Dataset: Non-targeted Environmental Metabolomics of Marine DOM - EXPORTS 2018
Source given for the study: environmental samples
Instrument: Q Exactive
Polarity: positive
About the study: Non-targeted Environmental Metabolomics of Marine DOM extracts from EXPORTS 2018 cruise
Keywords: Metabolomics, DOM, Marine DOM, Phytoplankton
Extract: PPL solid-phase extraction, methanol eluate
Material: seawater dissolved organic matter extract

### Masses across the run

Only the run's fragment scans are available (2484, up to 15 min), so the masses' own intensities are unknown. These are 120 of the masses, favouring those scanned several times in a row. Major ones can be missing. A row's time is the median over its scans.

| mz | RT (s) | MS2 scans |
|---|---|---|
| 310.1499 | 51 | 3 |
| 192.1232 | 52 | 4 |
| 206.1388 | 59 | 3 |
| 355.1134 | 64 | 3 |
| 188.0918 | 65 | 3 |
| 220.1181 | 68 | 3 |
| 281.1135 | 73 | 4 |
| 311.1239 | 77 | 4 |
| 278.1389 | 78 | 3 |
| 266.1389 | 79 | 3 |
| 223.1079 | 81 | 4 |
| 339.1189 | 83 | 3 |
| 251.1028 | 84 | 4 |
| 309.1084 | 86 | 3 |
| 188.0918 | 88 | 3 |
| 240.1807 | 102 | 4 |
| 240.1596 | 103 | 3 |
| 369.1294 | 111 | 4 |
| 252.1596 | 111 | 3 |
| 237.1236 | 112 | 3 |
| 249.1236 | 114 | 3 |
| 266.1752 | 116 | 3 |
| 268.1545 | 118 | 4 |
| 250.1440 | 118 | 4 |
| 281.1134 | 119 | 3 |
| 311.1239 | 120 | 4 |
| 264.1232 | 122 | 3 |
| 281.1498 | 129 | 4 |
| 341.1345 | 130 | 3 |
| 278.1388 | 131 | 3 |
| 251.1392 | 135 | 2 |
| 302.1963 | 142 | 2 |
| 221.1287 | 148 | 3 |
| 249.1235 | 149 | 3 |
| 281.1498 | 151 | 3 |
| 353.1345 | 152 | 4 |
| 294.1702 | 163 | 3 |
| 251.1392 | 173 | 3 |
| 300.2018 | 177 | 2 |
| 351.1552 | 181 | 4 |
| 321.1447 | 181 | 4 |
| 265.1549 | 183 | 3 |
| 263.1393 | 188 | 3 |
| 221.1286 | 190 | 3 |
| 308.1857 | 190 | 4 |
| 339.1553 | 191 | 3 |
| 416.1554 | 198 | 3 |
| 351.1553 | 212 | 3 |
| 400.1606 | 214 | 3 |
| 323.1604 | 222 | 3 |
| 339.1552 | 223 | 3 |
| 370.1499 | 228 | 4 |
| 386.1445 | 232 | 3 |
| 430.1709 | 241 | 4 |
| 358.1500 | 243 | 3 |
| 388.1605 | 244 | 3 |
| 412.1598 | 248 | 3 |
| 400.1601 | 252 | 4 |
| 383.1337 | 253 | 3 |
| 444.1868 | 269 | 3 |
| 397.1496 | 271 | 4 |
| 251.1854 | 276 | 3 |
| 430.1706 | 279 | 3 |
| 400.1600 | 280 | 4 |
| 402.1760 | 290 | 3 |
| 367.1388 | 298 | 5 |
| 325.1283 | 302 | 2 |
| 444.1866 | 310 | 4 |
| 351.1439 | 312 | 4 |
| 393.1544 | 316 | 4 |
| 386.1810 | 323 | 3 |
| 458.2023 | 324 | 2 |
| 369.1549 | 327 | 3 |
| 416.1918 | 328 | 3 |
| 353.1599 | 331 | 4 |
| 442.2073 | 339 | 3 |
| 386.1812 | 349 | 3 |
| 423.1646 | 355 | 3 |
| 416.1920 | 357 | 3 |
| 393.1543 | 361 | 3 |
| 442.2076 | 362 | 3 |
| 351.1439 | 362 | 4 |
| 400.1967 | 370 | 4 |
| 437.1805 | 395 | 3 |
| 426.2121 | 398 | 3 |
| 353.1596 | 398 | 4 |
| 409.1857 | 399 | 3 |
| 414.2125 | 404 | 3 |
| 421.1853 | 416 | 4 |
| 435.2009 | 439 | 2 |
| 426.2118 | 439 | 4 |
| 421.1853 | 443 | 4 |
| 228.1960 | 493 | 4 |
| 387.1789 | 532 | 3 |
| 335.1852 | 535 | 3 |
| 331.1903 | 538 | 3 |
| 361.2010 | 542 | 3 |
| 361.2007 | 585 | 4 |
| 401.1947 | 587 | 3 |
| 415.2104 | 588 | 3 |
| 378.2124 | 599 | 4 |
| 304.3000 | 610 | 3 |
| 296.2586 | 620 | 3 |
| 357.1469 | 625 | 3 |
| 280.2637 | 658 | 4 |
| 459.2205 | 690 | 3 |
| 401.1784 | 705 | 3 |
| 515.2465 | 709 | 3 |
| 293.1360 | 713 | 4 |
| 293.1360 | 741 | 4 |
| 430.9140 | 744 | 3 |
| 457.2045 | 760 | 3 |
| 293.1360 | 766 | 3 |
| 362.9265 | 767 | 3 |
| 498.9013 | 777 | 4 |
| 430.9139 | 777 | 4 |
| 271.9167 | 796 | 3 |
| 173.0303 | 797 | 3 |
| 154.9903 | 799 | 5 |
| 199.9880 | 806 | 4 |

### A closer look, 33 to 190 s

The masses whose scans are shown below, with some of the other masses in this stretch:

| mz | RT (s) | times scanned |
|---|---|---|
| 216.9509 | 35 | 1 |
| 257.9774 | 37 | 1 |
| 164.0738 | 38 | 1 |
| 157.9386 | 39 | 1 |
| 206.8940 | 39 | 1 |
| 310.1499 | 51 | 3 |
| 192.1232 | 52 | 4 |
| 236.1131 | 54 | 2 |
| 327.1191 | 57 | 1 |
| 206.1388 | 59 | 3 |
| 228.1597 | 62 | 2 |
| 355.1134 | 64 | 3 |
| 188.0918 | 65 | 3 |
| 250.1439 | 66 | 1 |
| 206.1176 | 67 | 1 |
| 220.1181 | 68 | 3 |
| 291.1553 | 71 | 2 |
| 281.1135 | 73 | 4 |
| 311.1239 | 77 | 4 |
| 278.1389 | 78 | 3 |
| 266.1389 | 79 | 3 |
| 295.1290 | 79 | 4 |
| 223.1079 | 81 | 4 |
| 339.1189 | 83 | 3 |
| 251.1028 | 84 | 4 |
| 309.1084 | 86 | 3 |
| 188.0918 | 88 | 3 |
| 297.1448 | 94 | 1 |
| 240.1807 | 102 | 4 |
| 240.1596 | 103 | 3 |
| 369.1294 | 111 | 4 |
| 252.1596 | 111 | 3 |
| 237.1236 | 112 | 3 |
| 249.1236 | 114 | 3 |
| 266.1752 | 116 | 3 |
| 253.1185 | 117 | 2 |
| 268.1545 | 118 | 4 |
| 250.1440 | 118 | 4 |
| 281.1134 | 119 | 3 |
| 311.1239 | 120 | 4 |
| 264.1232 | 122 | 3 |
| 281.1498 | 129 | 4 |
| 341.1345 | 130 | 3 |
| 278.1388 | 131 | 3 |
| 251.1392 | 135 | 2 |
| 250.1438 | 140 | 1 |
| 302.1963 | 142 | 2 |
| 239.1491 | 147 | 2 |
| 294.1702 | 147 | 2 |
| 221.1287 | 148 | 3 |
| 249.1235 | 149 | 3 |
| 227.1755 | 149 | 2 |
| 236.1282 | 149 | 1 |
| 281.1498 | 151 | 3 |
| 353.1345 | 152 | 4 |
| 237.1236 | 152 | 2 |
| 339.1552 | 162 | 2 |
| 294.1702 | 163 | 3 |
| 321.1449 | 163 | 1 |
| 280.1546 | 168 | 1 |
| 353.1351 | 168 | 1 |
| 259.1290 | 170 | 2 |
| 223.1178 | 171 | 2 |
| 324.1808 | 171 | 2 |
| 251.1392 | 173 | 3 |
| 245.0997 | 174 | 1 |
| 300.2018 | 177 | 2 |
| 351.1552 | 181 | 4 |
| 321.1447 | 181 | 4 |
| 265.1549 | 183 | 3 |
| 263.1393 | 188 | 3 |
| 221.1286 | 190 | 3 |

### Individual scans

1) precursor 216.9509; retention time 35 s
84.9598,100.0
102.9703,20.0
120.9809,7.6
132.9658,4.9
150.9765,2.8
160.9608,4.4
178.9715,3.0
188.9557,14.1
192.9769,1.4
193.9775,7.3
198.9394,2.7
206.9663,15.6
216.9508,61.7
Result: Likely inorganic or metal-containing ion.

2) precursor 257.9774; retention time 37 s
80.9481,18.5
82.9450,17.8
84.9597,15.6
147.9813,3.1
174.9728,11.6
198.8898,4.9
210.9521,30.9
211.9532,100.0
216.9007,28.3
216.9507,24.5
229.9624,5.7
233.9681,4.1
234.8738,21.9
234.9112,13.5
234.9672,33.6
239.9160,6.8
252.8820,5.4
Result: Likely inorganic or metal-containing ion.

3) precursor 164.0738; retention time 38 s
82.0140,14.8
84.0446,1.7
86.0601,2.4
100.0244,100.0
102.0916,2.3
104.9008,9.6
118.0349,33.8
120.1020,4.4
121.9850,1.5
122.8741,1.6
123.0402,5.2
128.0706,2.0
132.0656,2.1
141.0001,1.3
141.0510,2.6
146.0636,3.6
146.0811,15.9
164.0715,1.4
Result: Tentative composition C6H14NO2S+. This ion alone may not settle the call. Much of the strong signal is not assigned to this ion.

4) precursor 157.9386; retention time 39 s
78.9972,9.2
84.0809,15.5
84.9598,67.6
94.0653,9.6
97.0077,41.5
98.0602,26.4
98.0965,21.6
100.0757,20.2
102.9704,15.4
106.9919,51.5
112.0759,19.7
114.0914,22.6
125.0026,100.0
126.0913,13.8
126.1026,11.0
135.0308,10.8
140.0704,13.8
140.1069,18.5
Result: No confident formula. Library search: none.

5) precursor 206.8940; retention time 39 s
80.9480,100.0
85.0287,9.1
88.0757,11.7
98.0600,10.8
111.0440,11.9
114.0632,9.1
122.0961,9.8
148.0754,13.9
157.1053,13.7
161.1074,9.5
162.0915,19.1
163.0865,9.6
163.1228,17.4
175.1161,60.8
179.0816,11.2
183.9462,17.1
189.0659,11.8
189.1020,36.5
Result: No confident formula. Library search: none.

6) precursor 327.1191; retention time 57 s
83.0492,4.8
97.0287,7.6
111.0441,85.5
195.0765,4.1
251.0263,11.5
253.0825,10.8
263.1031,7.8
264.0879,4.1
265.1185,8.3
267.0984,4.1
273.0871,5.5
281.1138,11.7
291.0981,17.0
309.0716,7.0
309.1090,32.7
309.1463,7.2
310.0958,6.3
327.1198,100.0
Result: Likely formula C14H18N2O7 ([M+H]+, ion C14H19N2O7+).
Assigned peaks:
- 83.0492 C5H7O+
- 97.0287 C5H5O2+
- 111.0441 C6H7O2+
- 195.0765 C9H11N2O3+ (loss of C5H8O4)
- 253.0825 C11H13N2O5+ (loss of C3H6O2)
- 263.1031 C13H15N2O4+ (loss of CH2O2 + H2O)
- 265.1185 C13H17N2O4+ (loss of CH2O3)
- 267.0984 C12H15N2O5+ (loss of C2H4O2)
- 273.0871 C14H13N2O4+ (loss of 3 H2O)
- 281.1138 C13H17N2O5+ (loss of CH2O2)
- 291.0981 C14H15N2O5+ (loss of 2 H2O)
- 309.1090 C14H17N2O6+ (loss of H2O)
- 327.1198 precursor

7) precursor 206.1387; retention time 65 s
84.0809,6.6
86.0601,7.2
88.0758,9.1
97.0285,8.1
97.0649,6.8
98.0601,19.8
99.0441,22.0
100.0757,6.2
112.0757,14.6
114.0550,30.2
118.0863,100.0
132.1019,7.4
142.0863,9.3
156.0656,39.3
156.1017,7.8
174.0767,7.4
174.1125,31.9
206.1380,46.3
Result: Ion formula C9H20NO4+; adduct and structure open.
Assigned peaks:
- 84.0809 C5H10N+ (loss of C4H10O4)
- 86.0601 C4H8NO+ (loss of C5H12O3)
- 88.0758 C4H10NO+ (loss of C5H10O3)
- 97.0285 C5H5O2+
- 97.0649 C6H9O+
- 98.0601 C5H8NO+
- 99.0441 C5H7O2+
- 100.0757 C5H10NO+ (loss of C4H10O3)
- 112.0757 C6H10NO+
- 118.0863 C5H12NO2+ (loss of C4H8O2)
- 132.1019 C6H14NO2+ (loss of C3H6O2)
- 142.0863 C7H12NO2+
- 156.1017 C8H14NO2+
- 174.1125 C8H16NO3+ (loss of CH4O)
- 206.1380 precursor

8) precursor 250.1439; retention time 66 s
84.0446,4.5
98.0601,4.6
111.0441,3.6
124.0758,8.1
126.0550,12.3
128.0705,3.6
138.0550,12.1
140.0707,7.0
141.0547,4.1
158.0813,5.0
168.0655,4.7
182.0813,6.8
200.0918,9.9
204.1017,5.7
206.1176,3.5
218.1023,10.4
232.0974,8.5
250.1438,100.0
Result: Ion formula C14H20NO3+; adduct and structure open.
Assigned peaks:
- 84.0446 C4H6NO+ (loss of C10H14O2)
- 98.0601 C5H8NO+ (loss of C9H12O2)
- 111.0441 C6H7O2+ (loss of C8H13NO)
- 124.0758 C7H10NO+ (loss of C7H10O2)
- 126.0550 C6H8NO2+ (loss of C8H12O)
- 128.0705 C6H10NO2+ (loss of C8H10O)
- 138.0550 C7H8NO2+ (loss of C7H12O)
- 140.0707 C7H10NO2+ (loss of C7H10O)
- 141.0547 C7H9O3+ (loss of C7H11N)
- 158.0813 C7H12NO3+ (loss of C7H8)
- 168.0655 C8H10NO3+ (loss of C6H10)
- 182.0813 C9H12NO3+ (loss of C5H8)
- 204.1017 C12H14NO2+ (loss of C2H6O)
- 206.1176 C12H16NO2+ (loss of C2H4O)
- 250.1438 precursor

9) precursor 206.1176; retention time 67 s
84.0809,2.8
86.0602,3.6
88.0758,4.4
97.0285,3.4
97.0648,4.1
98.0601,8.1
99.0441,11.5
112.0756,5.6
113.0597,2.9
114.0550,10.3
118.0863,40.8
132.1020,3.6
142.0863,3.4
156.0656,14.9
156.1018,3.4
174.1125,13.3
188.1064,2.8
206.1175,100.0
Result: Tentative composition C12H16NO2+.
Assigned peaks:
- 84.0809 C5H10N+ (loss of C7H6O2)
- 86.0602 C4H8NO+ (loss of C8H8O)
- 88.0758 C4H10NO+ (loss of C8H6O)
- 97.0285 C5H5O2+ (loss of C7H11N)
- 97.0648 C6H9O+ (loss of C6H7NO)
- 98.0601 C5H8NO+ (loss of C7H8O)
- 99.0441 C5H7O2+ (loss of C7H9N)
- 112.0756 C6H10NO+ (loss of C6H6O)
- 113.0597 C6H9O2+ (loss of C6H7N)
- 114.0550 C5H8NO2+ (loss of C7H8)
- 118.0863 C5H12NO2+ (loss of C7H4)
- 142.0863 C7H12NO2+ (loss of C5H4)
- 156.1018 C8H14NO2+ (loss of C4H2)
- 188.1064 C12H14NO+ (loss of H2O)
- 206.1175 precursor

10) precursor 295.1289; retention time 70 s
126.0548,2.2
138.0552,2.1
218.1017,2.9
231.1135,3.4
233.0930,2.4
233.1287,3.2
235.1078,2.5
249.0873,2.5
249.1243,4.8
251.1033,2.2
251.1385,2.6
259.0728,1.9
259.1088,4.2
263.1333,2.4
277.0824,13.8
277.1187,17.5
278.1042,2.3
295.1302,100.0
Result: Ion formula C14H19N2O5+; adduct and structure open.
Assigned peaks:
- 126.0548 C6H8NO2+ (loss of C8H11NO3)
- 138.0552 C7H8NO2+ (loss of C7H11NO3)
- 218.1017 C9H16NO5+ (loss of C5H3N)
- 231.1135 C13H15N2O2+ (loss of CH2O2 + H2O)
- 233.0930 C12H13N2O3+ (loss of C2H6O2)
- 233.1287 C13H17N2O2+ (loss of CH2O3)
- 235.1078 C12H15N2O3+ (loss of C2H4O2)
- 249.0873 C12H13N2O4+ (loss of C2H6O)
- 249.1243 C13H17N2O3+ (loss of CH2O2)
- 251.1033 C12H15N2O4+ (loss of C2H4O)
- 251.1385 C13H19N2O3+ (loss of CO2)
- 259.1088 C14H15N2O3+ (loss of 2 H2O)
- 277.1187 C14H17N2O4+ (loss of H2O)
- 295.1302 precursor

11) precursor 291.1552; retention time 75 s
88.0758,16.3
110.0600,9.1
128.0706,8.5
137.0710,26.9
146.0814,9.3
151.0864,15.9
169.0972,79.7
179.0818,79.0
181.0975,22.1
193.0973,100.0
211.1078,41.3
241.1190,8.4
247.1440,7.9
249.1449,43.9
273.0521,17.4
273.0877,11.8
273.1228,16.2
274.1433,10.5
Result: Likely formula C12H22N2O6 ([M+H]+, ion C12H23N2O6+).
Assigned peaks:
- 88.0758 C4H10NO+
- 110.0600 C6H8NO+ (loss of C6H15NO5)
- 128.0706 C6H10NO2+ (loss of C6H13NO4)
- 137.0710 C7H9N2O+
- 146.0814 C6H12NO3+ (loss of C6H11NO3)
- 151.0864 C8H11N2O+
- 169.0972 C8H13N2O2+ (loss of C4H10O4)
- 179.0818 C9H11N2O2+
- 181.0975 C9H13N2O2+
- 193.0973 C10H13N2O2+
- 211.1078 C10H15N2O3+
- 241.1190 C11H17N2O4+
- 249.1449 C10H21N2O5+ (loss of C2H2O)

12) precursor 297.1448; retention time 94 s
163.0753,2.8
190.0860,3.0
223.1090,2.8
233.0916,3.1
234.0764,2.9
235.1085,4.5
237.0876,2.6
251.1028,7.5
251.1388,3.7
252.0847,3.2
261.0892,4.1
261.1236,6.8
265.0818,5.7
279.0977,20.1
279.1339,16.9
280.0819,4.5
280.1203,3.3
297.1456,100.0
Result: Ion formula C14H21N2O5+; adduct and structure open. This ion alone may not settle the call.
Assigned peaks:
- 163.0753 C10H11O2+ (loss of C4H10N2O3)
- 190.0860 C11H12NO2+ (loss of C3H9NO3)
- 233.0916 C12H13N2O3+
- 234.0764 C12H12NO4+
- 235.1085 C12H15N2O3+ (loss of C2H6O2)
- 237.0876 C11H13N2O4+ (loss of C3H8O)
- 251.1028 C12H15N2O4+ (loss of C2H6O)
- 251.1388 C13H19N2O3+ (loss of CH2O2)
- 261.1236 C14H17N2O3+ (loss of 2 H2O)
- 279.1339 C14H19N2O4+ (loss of H2O)
- 297.1456 precursor

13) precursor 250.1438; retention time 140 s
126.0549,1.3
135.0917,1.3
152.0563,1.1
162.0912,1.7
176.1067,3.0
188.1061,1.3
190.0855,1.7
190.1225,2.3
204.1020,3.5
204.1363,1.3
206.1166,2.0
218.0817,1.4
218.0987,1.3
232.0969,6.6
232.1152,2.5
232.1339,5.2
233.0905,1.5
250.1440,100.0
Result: Ion formula C14H20NO3+; adduct and structure open. This scan alone may not settle the call.
Assigned peaks:
- 126.0549 C6H8NO2+ (loss of C8H12O)
- 162.0912 C10H12NO+ (loss of C4H8O2)
- 176.1067 C11H14NO+ (loss of C3H6O2)
- 190.0855 C11H12NO2+ (loss of C3H8O)
- 190.1225 C12H16NO+ (loss of C2H4O2)
- 204.1020 C12H14NO2+ (loss of C2H6O)
- 232.1339 C14H18NO2+ (loss of H2O)
- 250.1440 precursor

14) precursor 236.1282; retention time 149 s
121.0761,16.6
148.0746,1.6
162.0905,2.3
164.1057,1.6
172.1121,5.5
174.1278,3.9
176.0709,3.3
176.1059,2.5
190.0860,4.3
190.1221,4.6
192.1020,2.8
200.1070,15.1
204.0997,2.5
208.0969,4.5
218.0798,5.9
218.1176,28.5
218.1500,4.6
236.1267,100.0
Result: Losses from the precursor: H2O to 218.1176, 2 H2O to 200.1070, CH2O2 to 190.1221, CH2O2 + H2O to 172.1121. Low-mass fragments fit 174.1278 C12H16N+, 172.1121 C12H14N+. No confident formula. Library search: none.

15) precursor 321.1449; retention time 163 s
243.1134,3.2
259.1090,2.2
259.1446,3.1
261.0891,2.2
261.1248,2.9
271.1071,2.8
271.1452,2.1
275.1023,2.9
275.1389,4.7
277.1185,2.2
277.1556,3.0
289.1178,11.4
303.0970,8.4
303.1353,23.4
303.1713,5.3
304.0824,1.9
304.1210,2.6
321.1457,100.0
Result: Ion formula C16H21N2O5+; adduct and structure open.

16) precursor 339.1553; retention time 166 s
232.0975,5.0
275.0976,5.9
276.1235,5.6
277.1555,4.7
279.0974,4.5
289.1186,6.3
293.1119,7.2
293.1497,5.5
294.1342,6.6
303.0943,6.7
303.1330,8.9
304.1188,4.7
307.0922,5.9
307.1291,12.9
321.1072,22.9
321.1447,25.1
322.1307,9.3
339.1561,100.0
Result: Tentative composition C16H23N2O6+.
Ranked candidates for C16H22N2O6 [M+H]+:
- Pyriferine b, C=C1CCC(OC)C(=O)C1=C(O)C1(C)NC(=O)CCC(N)C(=O)O1: 11%
- none of these: 89%
Assigned peaks:
- 232.0975 C13H14NO3+ (loss of C3H9NO3)
- 276.1235 C15H18NO4+ (loss of CH5NO2)
- 277.1555 C15H21N2O3+ (loss of CH2O3)
- 279.0974 C13H15N2O5+ (loss of C3H8O)
- 289.1186 C15H17N2O4+
- 293.1497 C15H21N2O4+ (loss of CH2O2)
- 294.1342 C15H20NO5+ (loss of CH3NO)
- 304.1188 C16H18NO5+ (loss of H2O + NH3)
- 307.1291 C15H19N2O5+ (loss of CH4O)
- 321.1447 C16H21N2O5+ (loss of H2O)
- 339.1561 precursor

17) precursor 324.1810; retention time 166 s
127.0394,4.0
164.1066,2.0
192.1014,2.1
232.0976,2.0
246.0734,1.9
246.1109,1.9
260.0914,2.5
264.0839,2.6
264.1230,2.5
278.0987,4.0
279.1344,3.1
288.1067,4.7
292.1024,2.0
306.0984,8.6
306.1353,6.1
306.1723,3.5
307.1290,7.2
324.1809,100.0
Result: Tentative composition C17H26NO5+.

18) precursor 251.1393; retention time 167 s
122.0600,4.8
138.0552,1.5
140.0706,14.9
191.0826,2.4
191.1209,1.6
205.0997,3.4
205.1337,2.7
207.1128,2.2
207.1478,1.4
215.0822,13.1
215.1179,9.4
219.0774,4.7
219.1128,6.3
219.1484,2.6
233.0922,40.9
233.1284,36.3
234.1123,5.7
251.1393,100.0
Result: Likely formula C13H18N2O3 ([M+H]+, ion C13H19N2O3+).
Assigned peaks:
- 122.0600 C7H8NO+ (loss of C6H11NO2)
- 140.0706 C7H10NO2+ (loss of C6H9NO)
- 191.0826 C10H11N2O2+ (loss of C3H8O)
- 205.1337 C12H17N2O+ (loss of CH2O2)
- 207.1128 C11H15N2O2+ (loss of C2H4O)
- 215.1179 C13H15N2O+ (loss of 2 H2O)
- 219.1128 C12H15N2O2+ (loss of CH4O)
- 233.1284 C13H17N2O2+ (loss of H2O)
- 234.1123 C13H16NO3+ (loss of NH3)
- 251.1393 precursor

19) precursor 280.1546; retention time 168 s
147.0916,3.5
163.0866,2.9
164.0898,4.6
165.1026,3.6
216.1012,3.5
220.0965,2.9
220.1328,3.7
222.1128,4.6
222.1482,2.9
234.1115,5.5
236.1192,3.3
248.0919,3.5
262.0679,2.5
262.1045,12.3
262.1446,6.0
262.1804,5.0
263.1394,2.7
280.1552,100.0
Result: Tentative composition C15H22NO4+.

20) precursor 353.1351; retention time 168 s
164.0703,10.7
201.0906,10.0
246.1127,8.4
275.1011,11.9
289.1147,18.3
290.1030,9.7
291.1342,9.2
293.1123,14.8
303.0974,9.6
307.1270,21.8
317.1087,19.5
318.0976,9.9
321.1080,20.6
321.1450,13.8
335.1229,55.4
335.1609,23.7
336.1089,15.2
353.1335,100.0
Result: Tentative composition C16H21N2O7+.

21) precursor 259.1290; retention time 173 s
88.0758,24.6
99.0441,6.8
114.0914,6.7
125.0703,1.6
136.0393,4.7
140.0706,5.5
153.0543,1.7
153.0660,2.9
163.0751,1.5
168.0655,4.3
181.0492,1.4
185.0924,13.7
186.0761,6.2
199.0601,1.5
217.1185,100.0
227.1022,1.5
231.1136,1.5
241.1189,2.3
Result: Likely formula C11H18N2O5 ([M+H]+, ion C11H19N2O5+).
Assigned peaks:
- 88.0758 C4H10NO+ (loss of C7H9NO4)
- 99.0441 C5H7O2+ (loss of C6H12N2O3)
- 114.0914 C6H12NO+ (loss of C5H7NO4)
- 136.0393 C7H6NO2+
- 140.0706 C7H10NO2+ (loss of C4H9NO3)
- 168.0655 C8H10NO3+ (loss of C3H9NO2)
- 185.0924 C8H13N2O3+ (loss of C3H6O2)
- 186.0761 C8H12NO4+ (loss of C3H7NO)
- 217.1185 C9H17N2O4+ (loss of C2H2O)

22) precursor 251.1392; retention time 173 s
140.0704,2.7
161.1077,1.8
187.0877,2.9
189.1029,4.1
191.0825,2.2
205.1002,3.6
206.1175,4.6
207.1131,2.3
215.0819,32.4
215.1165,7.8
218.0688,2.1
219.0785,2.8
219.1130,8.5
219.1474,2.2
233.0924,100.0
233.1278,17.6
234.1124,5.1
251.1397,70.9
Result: Likely formula C13H18N2O3 ([M+H]+, ion C13H19N2O3+).

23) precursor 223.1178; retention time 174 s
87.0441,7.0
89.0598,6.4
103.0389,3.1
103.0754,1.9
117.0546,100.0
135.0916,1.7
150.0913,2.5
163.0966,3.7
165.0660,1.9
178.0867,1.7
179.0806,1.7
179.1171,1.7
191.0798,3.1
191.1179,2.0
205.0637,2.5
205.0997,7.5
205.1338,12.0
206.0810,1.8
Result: Likely formula C9H18O6 ([M+H]+, ion C9H19O6+). This scan alone may not settle the call.
Assigned peaks:
- 87.0441 C4H7O2+ (loss of C5H12O4)
- 89.0598 C4H9O2+ (loss of C5H10O4)
- 117.0546 C5H9O3+ (loss of C4H10O3)

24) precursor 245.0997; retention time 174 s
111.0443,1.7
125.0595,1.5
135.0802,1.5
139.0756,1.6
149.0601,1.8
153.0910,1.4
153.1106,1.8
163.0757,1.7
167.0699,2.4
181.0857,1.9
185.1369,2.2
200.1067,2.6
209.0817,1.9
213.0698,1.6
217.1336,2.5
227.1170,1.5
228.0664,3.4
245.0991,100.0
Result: Elutes with scan 23, and together they fit one molecule, C9H18O6, as [M+H]+ there and [M+Na]+ here. So this ion is probably C9H18NaO6+.
Assigned peaks:
- 111.0443 C6H7O2+
- 125.0595 C7H9O2+
- 139.0756 C8H11O2+
- 149.0601 C9H9O2+
- 153.0910 C9H13O2+
- 167.0699 C9H11O3+
- 245.0991 precursor

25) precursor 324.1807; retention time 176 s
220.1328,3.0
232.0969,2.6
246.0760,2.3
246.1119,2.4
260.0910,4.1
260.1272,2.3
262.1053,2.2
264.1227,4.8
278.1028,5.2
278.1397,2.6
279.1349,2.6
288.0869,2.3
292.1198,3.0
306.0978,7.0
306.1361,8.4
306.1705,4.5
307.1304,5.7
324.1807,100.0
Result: Ion formula C17H26NO5+; adduct and structure open. This ion alone may not settle the call.

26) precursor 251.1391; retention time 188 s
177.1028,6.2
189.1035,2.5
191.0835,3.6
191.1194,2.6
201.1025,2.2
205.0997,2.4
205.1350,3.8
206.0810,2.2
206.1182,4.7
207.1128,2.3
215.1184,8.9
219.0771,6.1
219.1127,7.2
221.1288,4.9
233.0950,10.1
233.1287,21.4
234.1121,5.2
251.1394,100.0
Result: Ion formula C13H19N2O3+; adduct and structure open.
Assigned peaks:
- 177.1028 C10H13N2O+ (loss of C3H6O2)
- 201.1025 C12H13N2O+
- 206.0810 C11H12NO3+ (loss of C2H7N)
- 206.1182 C12H16NO2+ (loss of CH3NO)
- 207.1128 C11H15N2O2+ (loss of C2H4O)
- 215.1184 C13H15N2O+ (loss of 2 H2O)
- 219.1127 C12H15N2O2+ (loss of CH4O)
- 221.1288 C12H17N2O2+ (loss of CH2O)
- 233.1287 C13H17N2O2+ (loss of H2O)
- 234.1121 C13H16NO3+ (loss of NH3)
- 251.1394 precursor

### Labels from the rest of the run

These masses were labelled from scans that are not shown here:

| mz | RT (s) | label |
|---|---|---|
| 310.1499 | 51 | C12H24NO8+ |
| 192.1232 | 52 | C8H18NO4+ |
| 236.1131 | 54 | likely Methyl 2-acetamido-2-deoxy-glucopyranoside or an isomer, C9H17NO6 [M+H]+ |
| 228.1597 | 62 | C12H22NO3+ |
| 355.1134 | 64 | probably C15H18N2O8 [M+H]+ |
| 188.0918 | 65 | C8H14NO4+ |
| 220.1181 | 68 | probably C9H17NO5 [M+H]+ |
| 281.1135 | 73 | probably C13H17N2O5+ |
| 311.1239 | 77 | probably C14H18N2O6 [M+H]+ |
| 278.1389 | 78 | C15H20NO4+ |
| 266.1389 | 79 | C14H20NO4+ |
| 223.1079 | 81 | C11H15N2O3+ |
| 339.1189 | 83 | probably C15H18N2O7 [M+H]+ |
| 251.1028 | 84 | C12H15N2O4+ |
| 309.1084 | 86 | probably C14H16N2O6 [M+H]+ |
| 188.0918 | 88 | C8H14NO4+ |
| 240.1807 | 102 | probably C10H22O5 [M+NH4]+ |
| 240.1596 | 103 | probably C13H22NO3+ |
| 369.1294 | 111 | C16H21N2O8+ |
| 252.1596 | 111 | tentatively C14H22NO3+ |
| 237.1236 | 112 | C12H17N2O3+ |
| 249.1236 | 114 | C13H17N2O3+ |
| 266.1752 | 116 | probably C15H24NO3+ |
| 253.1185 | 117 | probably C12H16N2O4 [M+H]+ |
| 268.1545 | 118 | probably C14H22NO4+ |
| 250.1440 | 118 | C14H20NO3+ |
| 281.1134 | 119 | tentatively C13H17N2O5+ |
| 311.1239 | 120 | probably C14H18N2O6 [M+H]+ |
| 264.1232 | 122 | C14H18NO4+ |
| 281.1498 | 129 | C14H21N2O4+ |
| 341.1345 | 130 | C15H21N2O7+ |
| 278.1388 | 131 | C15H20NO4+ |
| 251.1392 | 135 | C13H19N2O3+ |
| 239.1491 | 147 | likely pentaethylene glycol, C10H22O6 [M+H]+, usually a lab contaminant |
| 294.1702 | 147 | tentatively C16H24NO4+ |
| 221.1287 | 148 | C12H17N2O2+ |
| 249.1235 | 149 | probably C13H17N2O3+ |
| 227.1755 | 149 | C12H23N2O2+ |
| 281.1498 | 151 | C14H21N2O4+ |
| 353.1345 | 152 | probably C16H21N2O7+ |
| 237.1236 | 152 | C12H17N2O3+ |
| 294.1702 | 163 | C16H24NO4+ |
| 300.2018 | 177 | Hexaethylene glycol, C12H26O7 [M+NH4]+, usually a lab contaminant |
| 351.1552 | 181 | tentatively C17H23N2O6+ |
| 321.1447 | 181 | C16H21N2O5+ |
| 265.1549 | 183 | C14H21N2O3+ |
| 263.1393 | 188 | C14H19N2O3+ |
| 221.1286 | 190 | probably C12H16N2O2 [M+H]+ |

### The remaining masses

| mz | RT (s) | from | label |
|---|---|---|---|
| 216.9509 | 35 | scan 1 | probably an inorganic or metal-containing ion |
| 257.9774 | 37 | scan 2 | probably an inorganic or metal-containing ion |
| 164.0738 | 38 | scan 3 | tentatively C6H14NO2S+ (the spectrum may be mixed) |
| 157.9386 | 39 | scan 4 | unassigned |
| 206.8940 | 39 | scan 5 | unassigned |
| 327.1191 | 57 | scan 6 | probably C14H18N2O7 [M+H]+ |
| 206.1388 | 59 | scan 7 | C9H20NO4+ |
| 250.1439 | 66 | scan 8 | C14H20NO3+ |
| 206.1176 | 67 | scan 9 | tentatively C12H16NO2+ |
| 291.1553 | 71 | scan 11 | probably C12H22N2O6 [M+H]+ |
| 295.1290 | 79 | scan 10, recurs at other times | C14H19N2O5+ (perhaps background, or a peak's tail) |
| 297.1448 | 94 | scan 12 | probably C14H21N2O5+ |
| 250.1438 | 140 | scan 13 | probably C14H20NO3+ |
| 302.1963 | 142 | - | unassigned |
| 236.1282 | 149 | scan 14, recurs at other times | unassigned (perhaps background, or a peak's tail) |
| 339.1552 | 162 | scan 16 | tentatively C16H23N2O6+ |
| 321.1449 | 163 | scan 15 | probably C16H21N2O5+ |
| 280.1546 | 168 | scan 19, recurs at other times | tentatively C15H22NO4+ (perhaps background, or a peak's tail) |
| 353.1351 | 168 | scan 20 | tentatively C16H21N2O7+ |
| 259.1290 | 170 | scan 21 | probably C11H18N2O5 [M+H]+ |
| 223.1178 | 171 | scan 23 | probably C9H18O6 [M+H]+ |
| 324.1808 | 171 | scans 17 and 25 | tentatively C17H26NO5+ |
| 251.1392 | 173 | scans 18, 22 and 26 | probably C13H18N2O3 [M+H]+ |
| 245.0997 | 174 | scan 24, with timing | probably [M+Na]+ of the molecule that gives 223.1178 (C9H18O6) |

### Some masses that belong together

- At 171 s, 2 masses probably come from one molecule, C9H18O6: 223.1178 [M+H]+ and 245.0997 [M+Na]+.